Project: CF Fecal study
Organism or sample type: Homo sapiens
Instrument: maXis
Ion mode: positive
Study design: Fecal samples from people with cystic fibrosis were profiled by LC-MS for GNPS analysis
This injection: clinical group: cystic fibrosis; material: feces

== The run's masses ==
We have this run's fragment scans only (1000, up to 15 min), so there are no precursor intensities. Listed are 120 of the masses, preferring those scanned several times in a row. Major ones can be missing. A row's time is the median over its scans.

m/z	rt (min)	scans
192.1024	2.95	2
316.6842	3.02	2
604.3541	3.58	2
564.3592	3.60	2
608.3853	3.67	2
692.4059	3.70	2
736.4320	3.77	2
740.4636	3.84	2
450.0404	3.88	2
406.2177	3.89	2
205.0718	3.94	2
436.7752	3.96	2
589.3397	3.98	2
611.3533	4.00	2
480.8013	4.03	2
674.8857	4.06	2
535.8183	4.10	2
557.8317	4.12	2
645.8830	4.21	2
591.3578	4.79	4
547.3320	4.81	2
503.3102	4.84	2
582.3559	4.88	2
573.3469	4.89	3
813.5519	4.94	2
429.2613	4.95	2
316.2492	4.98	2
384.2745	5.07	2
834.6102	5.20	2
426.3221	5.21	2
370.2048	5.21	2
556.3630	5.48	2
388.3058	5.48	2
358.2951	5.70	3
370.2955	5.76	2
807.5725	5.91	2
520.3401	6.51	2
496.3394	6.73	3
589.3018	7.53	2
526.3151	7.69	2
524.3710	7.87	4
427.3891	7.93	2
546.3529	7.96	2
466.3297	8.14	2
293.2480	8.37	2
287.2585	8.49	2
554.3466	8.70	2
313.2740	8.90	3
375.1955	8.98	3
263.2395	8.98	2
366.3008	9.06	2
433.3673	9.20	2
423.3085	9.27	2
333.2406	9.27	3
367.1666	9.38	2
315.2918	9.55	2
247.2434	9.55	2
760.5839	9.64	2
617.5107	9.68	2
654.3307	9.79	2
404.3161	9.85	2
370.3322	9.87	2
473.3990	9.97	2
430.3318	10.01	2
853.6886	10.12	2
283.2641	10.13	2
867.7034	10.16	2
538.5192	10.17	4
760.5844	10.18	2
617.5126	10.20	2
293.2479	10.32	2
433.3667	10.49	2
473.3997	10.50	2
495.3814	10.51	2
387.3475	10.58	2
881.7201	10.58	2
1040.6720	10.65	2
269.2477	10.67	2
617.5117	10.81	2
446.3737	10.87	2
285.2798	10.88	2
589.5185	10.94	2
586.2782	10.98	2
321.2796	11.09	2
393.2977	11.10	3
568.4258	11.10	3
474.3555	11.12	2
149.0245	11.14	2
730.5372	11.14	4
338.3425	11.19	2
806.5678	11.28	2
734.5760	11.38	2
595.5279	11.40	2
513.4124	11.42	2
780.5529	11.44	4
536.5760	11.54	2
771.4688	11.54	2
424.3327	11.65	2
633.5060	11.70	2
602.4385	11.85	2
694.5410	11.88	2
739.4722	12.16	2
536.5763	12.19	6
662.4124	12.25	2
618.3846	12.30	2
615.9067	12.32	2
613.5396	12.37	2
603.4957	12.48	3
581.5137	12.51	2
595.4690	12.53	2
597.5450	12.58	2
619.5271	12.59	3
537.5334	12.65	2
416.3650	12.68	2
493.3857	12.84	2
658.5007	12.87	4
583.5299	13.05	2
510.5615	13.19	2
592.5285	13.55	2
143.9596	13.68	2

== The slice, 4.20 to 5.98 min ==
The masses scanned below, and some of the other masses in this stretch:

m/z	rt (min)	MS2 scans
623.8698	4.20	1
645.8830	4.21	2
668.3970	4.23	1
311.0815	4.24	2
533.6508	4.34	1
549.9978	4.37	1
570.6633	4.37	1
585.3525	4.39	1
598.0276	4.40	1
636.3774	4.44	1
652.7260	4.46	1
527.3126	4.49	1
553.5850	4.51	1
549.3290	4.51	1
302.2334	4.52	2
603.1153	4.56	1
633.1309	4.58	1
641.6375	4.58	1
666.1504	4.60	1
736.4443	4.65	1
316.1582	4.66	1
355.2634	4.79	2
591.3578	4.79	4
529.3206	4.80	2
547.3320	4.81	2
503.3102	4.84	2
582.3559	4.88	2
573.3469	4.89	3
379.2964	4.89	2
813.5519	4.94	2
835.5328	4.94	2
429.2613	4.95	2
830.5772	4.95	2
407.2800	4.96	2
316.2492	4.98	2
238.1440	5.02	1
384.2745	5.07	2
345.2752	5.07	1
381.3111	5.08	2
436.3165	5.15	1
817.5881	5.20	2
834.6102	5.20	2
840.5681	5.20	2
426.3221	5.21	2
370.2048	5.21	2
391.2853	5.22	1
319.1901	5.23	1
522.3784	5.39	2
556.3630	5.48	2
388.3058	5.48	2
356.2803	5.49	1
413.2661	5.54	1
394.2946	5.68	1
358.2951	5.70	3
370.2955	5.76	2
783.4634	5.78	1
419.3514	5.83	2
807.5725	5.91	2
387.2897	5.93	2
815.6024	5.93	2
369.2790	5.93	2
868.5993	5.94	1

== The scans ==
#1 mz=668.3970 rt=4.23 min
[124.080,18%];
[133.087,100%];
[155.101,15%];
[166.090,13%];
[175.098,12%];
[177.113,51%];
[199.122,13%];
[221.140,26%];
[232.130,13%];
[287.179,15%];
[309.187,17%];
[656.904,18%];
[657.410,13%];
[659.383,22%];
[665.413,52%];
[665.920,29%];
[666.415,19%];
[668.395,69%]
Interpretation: By mass alone: 133.087 C6H13O3+. Often a marker: 133.087 (polyethylene glycol unit); isomers are possible.

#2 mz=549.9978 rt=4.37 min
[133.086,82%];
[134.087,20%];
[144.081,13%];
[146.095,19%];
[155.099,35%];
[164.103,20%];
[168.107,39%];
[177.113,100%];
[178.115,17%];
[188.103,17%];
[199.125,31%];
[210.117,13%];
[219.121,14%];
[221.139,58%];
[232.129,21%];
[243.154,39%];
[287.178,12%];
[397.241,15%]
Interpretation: By mass alone: 144.081 C10H10N+, 133.086 C6H13O3+. Often a marker: 133.086 (polyethylene glycol unit); isomers are possible.

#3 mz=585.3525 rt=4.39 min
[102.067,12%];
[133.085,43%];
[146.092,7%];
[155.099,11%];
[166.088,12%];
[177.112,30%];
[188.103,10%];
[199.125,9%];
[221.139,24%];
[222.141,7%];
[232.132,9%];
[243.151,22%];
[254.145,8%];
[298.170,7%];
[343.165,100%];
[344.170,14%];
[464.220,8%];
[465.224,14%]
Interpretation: By mass alone: 146.092 C5H12N3O2+.

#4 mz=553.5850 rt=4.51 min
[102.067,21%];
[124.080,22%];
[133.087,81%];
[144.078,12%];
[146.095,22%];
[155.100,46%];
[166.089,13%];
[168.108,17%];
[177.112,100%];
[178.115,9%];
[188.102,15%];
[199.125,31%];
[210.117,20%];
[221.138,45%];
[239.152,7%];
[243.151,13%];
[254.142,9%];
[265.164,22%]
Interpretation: By mass alone: 133.087 C6H13O3+. Often a marker: 133.087 (polyethylene glycol unit); isomers are possible.

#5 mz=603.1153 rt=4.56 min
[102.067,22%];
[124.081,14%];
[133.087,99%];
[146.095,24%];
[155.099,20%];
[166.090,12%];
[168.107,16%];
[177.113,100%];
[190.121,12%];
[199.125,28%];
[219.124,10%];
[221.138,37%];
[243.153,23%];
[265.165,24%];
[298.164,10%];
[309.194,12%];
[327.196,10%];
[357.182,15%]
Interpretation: By mass alone: 133.087 C6H13O3+. Often a marker: 133.087 (polyethylene glycol unit); isomers are possible.

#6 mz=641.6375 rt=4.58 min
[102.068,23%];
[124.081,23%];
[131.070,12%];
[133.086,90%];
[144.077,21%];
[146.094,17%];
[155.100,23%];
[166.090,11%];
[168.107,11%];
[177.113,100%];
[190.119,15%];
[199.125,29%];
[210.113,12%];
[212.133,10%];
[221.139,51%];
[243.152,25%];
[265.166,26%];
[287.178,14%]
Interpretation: By mass alone: 144.077 C5H10N3O2+, 133.086 C6H13O3+. Often a marker: 133.086 (polyethylene glycol unit); isomers are possible.

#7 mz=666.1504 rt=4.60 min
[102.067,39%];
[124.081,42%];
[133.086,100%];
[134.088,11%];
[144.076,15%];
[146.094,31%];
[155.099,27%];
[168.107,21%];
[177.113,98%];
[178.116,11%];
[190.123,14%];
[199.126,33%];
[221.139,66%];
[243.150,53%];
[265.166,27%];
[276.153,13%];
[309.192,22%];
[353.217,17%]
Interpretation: By mass alone: 144.076 C5H10N3O2+.

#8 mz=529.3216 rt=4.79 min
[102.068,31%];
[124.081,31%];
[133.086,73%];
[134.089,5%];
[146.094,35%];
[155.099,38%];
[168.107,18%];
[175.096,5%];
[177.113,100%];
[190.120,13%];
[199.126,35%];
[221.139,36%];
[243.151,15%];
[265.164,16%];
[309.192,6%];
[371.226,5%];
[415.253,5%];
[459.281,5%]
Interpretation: Composition C24H49O12+; not identified further. Another ion of the same compound would help confirm this. (p = 0.90).
Assigned peaks:
  133.086: C6H13O3+
  175.096: C8H15O4+
  177.113: C8H17O4+
  221.139: C10H21O5+
  265.164: C12H25O6+
  309.192: C14H29O7+
  371.226: C16H35O9+
  415.253: C18H39O10+
  459.281: C20H43O11+ (loss of C4H6O)

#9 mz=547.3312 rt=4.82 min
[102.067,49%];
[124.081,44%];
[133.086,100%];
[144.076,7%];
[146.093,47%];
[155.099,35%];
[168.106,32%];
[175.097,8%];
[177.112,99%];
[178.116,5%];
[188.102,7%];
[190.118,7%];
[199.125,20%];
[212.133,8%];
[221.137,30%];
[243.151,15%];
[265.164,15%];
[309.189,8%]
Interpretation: [M+H]+ of C24H50O13, probably dodecaethylene glycol, OCCOCCOCCOCCOCCOCCOCCOCCOCCOCCOCCOCCO. (p = 0.81). Class: Organooxygen compounds.
Assigned peaks:
  133.086: C6H13O3+ from *CCOCCOCCO
  175.097: C8H15O4+
  177.112: C8H17O4+ from *CCOCCOCCOCCO
  221.137: C10H21O5+ from *CCOCCOCCOCCOCCO
  265.164: C12H25O6+ from *CCOCCOCCOCCOCCOCCO
Ranked candidates for C24H50O13 [M+H]+:
  dodecaethylene glycol, OCCOCCOCCOCCOCCOCCOCCOCCOCCOCCOCCOCCO: 81%
  something else: 19%

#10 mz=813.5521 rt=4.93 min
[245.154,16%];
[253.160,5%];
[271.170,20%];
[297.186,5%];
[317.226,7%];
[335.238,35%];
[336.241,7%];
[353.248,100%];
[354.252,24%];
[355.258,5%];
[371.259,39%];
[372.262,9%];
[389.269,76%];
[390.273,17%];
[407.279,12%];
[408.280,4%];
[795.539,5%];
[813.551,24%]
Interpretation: Composition C48H77O10+; not identified further. (p = 1.00). Class: Steroids and steroid derivatives.
Assigned peaks:
  245.154: C16H21O2+
  253.160: C18H21O+
  271.170: C18H23O2+
  297.186: C20H25O2+
  317.226: C24H29+
  335.238: C24H31O+
  353.248: C24H33O2+
  371.259: C24H35O3+
  389.269: C24H37O4+
  407.279: C24H39O5+
  795.539: C48H75O9+ (loss of H2O)
  813.551: C48H77O10+ (precursor)

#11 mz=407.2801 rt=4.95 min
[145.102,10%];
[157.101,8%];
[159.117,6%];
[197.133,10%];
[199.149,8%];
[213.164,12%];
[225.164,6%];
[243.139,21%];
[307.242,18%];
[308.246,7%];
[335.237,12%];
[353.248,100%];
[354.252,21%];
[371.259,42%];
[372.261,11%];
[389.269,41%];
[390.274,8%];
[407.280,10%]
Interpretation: [M+H]+ of C24H38O5. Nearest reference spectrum 3-alpha-7-beta-12-keto, CC(CCC(=O)O)C1CCC2C3C(O)CC4CC(O)CCC4(C)C3CC(=O)C12C; the fit is partial, so an isomer is as likely. Belongs to Lipids and lipid-like molecules > Steroids and steroid derivatives.
Assigned peaks:
  145.102: C11H13+
  157.101: C12H13+
  159.117: C12H15+
  197.133: C15H17+
  199.149: C15H19+
  213.164: C16H21+
  307.242: C23H31+
  335.237: C24H31O+
  353.248: C24H33O2+ (loss of 3 H2O)
  371.259: C24H35O3+ (loss of 2 H2O)
  389.269: C24H37O4+ (loss of H2O)
  407.280: C24H39O5+ (precursor)

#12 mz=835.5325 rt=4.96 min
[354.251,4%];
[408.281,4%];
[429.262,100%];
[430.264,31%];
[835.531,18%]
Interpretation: Appears at about the same time as scan 11, and together they fit one molecule, C24H38O5, as [M+H]+ there and [2M+Na]+ here. The ion is then C48H76NaO10+.

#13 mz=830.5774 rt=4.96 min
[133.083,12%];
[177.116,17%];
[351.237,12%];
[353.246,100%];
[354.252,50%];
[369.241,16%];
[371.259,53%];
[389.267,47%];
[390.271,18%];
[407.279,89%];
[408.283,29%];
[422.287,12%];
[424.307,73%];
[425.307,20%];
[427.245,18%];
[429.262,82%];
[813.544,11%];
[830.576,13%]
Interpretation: Appears at about the same time as scan 11, and the two masses fit one molecule, C24H38O5, as [M+H]+ there and [2M+NH4]+ here. That would make the ion C48H80NO10+.
Assigned peaks:
  177.116: C11H15NO+•
  351.237: C17H35O7+
  353.246: C24H33O2+
  369.241: C24H33O3+
  371.259: C24H35O3+
  389.267: C24H37O4+
  407.279: C24H39O5+
  422.287: C31H36N+
  424.307: C24H42NO5+
  425.307: C28H41O3+
  427.245: C33H31+
  429.262: C26H37O5+
  830.576: C48H80NO10+ (precursor)

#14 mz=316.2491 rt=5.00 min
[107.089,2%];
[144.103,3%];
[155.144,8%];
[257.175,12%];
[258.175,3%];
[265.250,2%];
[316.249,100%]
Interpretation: Composition C17H34NO4+; not identified further. (p = 0.99). Class: Fatty Acyls.
Assigned peaks:
  144.103: C7H14NO2+
  155.144: C10H19O+
  257.175: C14H25O4+ (loss of C3H9N)
  316.249: C17H34NO4+ (precursor)

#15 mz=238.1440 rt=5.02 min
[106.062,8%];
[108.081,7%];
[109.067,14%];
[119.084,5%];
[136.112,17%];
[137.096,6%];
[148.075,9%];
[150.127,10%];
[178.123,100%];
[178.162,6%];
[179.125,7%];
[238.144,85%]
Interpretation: C13H20NO3+; most likely C13H19NO3 as [M+H]+. No structure assigned. (p = 0.86).
Assigned peaks:
  108.081: C7H10N+
  136.112: C9H14N+
  137.096: C9H13O+
  148.075: C9H10NO+ (loss of C4H10O2)
  150.127: C10H16N+ (loss of C3H4O3)
  178.123: C11H16NO+ (loss of C2H4O2)
  238.144: C13H20NO3+ (precursor)

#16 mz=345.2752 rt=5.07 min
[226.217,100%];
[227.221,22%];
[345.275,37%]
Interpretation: Tentatively CCCCCCCCCCCC(=O)NCCN(CCO)CC(=O)O or a related isomer (C18H36N2O4, [M+H]+). (p = 0.51).
Assigned peaks:
  226.217: C14H28NO+
  345.275: C18H37N2O4+ (precursor)

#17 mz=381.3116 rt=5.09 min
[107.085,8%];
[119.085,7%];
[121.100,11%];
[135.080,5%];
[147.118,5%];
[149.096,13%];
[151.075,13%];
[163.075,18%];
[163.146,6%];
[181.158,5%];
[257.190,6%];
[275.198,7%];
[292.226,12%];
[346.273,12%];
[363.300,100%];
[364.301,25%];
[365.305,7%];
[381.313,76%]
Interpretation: Ion formula probably C22H41N2O3+. (p = 0.55).
Assigned peaks:
  107.085: C8H11+
  119.085: C9H11+
  135.080: C9H11O+
  149.096: C10H13O+
  151.075: C9H11O2+
  163.075: C10H11O2+
  181.158: C12H21O+
  292.226: C18H30NO2+ (loss of C4H11NO)
  346.273: C22H36NO2+ (loss of H2O + NH3)
  363.300: C22H39N2O2+ (loss of H2O)
  381.313: C22H41N2O3+ (precursor)

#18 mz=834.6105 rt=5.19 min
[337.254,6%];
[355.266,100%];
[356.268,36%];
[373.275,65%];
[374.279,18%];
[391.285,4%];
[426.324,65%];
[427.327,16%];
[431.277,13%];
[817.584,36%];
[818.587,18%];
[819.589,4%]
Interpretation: Composition C48H84NO10+; not identified further. (p = 0.97). Class: Steroids and steroid derivatives.
Assigned peaks:
  337.254: C24H33O+
  355.266: C24H35O2+
  373.275: C24H37O3+
  391.285: C24H39O4+
  426.324: C24H44NO5+
  431.277: C26H39O5+
  817.584: C48H81O10+ (loss of NH3)
  818.587: C48H82O10+•

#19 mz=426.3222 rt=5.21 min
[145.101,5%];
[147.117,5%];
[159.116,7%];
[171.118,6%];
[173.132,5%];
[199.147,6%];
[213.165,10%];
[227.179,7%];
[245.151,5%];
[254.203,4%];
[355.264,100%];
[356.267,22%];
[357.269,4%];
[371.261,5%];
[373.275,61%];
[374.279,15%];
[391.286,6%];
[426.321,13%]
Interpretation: Neutral formula C24H40O5 ([M+NH4]+); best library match cholic acid, SMILES CC(CCC(=O)O)C1CCC2C3C(O)CC4CC(O)CCC4(C)C3CC(O)C12C. Class: Steroids and steroid derivatives.
Assigned peaks:
  145.101: C11H13+
  147.117: C11H15+
  159.116: C12H15+
  171.118: C13H15+
  173.132: C13H17+
  213.165: C16H21+
  227.179: C17H23+
  355.264: C24H35O2+
  373.275: C24H37O3+ (loss of 2 H2O + NH3)
  391.286: C24H39O4+ (loss of H2O + NH3)
  426.321: C24H44NO5+ (precursor)

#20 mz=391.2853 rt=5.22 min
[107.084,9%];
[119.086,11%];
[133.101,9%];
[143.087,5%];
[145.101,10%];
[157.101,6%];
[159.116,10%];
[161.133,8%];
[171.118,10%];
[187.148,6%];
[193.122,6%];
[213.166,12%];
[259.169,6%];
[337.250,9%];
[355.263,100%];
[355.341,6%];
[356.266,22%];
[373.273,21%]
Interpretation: Appears at about the same time as scan 19, and the two masses fit one molecule, C24H40O5, as [M+NH4]+ there and [M+H-H2O]+ here. The ion is then C24H39O4+.
Assigned peaks:
  119.086: C9H11+
  133.101: C10H13+
  145.101: C11H13+
  157.101: C12H13+
  161.133: C12H17+
  171.118: C13H15+
  187.148: C14H19+
  193.122: C12H17O2+
  259.169: C17H23O2+
  355.263: C24H35O2+ (loss of 2 H2O)
  373.273: C24H37O3+ (loss of H2O)

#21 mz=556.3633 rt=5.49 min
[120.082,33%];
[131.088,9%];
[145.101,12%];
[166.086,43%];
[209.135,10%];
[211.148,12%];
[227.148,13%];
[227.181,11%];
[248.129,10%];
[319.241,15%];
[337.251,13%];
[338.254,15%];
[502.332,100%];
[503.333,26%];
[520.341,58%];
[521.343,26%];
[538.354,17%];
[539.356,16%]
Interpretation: Tentative: Phe-CA (C33H49NO6, [M+H]+), CC(CCC(=O)NC(Cc1ccccc1)C(=O)O)C1CCC2C3C(O)CC4CC(O)CCC4(C)C3CC(O)C12C, or a close isomer. Alternative with the same formula: Phe-gMCA (CC(CCC(=O)NC(Cc1ccccc1)C(=O)O)C1CCC2C3C(O)C(O)C4CC(O)CCC4(C)C3CCC12C).
Assigned peaks:
  120.082: C8H10N+
  145.101: C11H13+
  166.086: C9H12NO2+
  211.148: C16H19+
  248.129: C14H18NO3+
  319.241: C24H31+
  337.251: C24H33O+
  338.254: C16H36NO6+
  502.332: C33H44NO3+ (loss of 3 H2O)
  520.341: C33H46NO4+ (loss of 2 H2O)

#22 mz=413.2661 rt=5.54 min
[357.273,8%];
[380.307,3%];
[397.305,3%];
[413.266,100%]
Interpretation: Composition C24H38NaO4+; not identified further. A better scan would help confirm this.

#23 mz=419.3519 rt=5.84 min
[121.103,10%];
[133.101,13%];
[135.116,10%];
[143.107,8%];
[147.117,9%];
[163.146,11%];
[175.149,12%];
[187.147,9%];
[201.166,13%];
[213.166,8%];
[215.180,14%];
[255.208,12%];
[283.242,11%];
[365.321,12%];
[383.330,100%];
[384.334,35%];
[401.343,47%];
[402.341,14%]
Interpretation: Composition C27H47O3+; not identified further. (p = 1.00). Class: Steroids and steroid derivatives.
Assigned peaks:
  133.101: C10H13+
  143.107: C8H15O2+
  147.117: C11H15+
  175.149: C13H19+
  187.147: C14H19+
  215.180: C16H23+
  365.321: C27H41+ (loss of 3 H2O)
  383.330: C27H43O+ (loss of 2 H2O)
  401.343: C27H45O2+ (loss of H2O)

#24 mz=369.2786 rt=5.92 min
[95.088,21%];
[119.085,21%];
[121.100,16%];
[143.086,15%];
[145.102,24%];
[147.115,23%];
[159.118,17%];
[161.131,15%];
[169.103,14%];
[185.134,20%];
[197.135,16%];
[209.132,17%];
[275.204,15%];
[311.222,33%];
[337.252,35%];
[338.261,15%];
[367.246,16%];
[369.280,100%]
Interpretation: Composition C25H37O2+; not identified further.

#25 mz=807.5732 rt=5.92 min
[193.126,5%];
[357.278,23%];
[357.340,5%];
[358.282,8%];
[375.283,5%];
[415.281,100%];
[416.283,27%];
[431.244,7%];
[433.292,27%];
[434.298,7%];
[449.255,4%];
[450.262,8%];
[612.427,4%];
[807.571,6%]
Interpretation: Composition C48H80NaO8+; not identified further. (p = 1.00). Class: Steroids and steroid derivatives.
Assigned peaks:
  415.281: C24H40NaO4+
  431.244: C25H35O6+
  449.255: C25H37O7+
  807.571: C48H80NaO8+ (precursor)

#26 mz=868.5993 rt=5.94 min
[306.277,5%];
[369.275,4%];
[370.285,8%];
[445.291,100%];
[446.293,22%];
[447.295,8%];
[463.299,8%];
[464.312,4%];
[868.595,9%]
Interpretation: Composition C50H84NaO10+; not identified further. The selected precursor is its M+1 isotope peak. (p = 0.94)

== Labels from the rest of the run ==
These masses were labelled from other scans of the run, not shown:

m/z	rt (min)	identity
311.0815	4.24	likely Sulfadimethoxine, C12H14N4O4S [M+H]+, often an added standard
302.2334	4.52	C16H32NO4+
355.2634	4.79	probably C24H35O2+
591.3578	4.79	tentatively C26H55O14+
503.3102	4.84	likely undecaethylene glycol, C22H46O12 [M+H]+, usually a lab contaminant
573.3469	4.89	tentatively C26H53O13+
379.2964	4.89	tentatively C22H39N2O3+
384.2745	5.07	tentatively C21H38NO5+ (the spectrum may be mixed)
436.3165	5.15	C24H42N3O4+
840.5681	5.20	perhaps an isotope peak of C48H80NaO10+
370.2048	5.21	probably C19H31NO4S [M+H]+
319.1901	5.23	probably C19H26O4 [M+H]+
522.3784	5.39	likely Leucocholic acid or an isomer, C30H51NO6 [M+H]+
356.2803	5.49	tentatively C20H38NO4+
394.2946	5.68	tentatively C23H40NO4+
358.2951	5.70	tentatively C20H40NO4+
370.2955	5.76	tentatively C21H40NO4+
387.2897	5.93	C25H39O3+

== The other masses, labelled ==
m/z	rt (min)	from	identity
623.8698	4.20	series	likely an ethoxylated polymer, one of a series 44.026 Da apart in neutral mass
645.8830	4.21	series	likely an ethoxylated polymer, one of a series 44.026 Da apart in neutral mass
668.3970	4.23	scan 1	unlabelled
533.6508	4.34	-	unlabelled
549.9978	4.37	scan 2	unlabelled
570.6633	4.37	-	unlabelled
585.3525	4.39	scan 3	unlabelled
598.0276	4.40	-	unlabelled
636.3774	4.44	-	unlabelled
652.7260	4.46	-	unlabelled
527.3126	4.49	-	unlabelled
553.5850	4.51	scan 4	unlabelled
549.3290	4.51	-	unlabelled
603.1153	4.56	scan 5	unlabelled
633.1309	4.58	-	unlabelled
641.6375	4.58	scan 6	unlabelled
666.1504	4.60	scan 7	unlabelled
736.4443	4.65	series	likely an ethoxylated polymer, one of a series 44.026 Da apart in neutral mass
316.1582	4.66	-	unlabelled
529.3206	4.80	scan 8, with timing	probably [M+H-H2O]+ of the molecule that gives 547.3320 (likely dodecaethylene glycol), usually a lab contaminant
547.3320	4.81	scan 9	likely dodecaethylene glycol, C24H50O13 [M+H]+, usually a lab contaminant
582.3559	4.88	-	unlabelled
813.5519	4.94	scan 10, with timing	probably [2M+H]+ of the molecule that gives 407.2800 (tentatively 3-alpha-7-beta-12-keto or an isomer)
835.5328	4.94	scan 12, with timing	probably [2M+Na]+ of the molecule that gives 407.2800 (tentatively 3-alpha-7-beta-12-keto or an isomer)
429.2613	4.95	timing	probably [M+Na]+ of the molecule that gives 407.2800 (tentatively 3-alpha-7-beta-12-keto or an isomer)
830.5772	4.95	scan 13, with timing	probably [2M+NH4]+ of the molecule that gives 407.2800 (tentatively 3-alpha-7-beta-12-keto or an isomer)
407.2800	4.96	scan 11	tentatively 3-alpha-7-beta-12-keto or an isomer, C24H38O5 [M+H]+
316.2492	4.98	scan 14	C17H34NO4+
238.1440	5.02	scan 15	probably C13H19NO3 [M+H]+
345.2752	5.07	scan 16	tentatively CCCCCCCCCCCC(=O)NCCN(CCO)CC(=O)O or an isomer, C18H36N2O4 [M+H]+, usually a lab contaminant
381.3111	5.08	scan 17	tentatively C22H41N2O3+
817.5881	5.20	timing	probably [2M+H]+ of the molecule that gives 426.3221 (putatively cholic acid)
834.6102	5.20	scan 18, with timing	probably [2M+NH4]+ of the molecule that gives 426.3221 (putatively cholic acid)
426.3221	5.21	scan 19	putatively cholic acid, C24H40O5 [M+NH4]+
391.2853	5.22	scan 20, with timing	probably [M+H-H2O]+ of the molecule that gives 426.3221 (putatively cholic acid)
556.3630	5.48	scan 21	tentatively Phe-CA or an isomer, C33H49NO6 [M+H]+
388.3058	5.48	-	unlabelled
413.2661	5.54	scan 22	probably C24H38NaO4+
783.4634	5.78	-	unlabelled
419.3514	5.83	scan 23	C27H47O3+
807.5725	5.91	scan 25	C48H80NaO8+
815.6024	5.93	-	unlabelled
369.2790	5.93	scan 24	probably C25H37O2+
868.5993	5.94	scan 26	perhaps an isotope peak of C50H84NaO10+

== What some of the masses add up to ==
- At 4.81 min, 2 masses probably come from one molecule, likely dodecaethylene glycol (C24H50O13), usually a lab contaminant: 547.3320 [M+H]+ and 529.3206 [M+H-H2O]+.
- At 4.96 min, 5 masses probably come from one molecule, tentatively 3-alpha-7-beta-12-keto or an isomer (C24H38O5): 407.2800 [M+H]+, 429.2613 [M+Na]+, 813.5519 [2M+H]+, 835.5328 [2M+Na]+ and 830.5772 [2M+NH4]+.
- At 5.21 min, 4 masses probably come from one molecule, putatively cholic acid (C24H40O5): 426.3221 [M+NH4]+, 391.2853 [M+H-H2O]+, 817.5881 [2M+H]+ and 834.6102 [2M+NH4]+.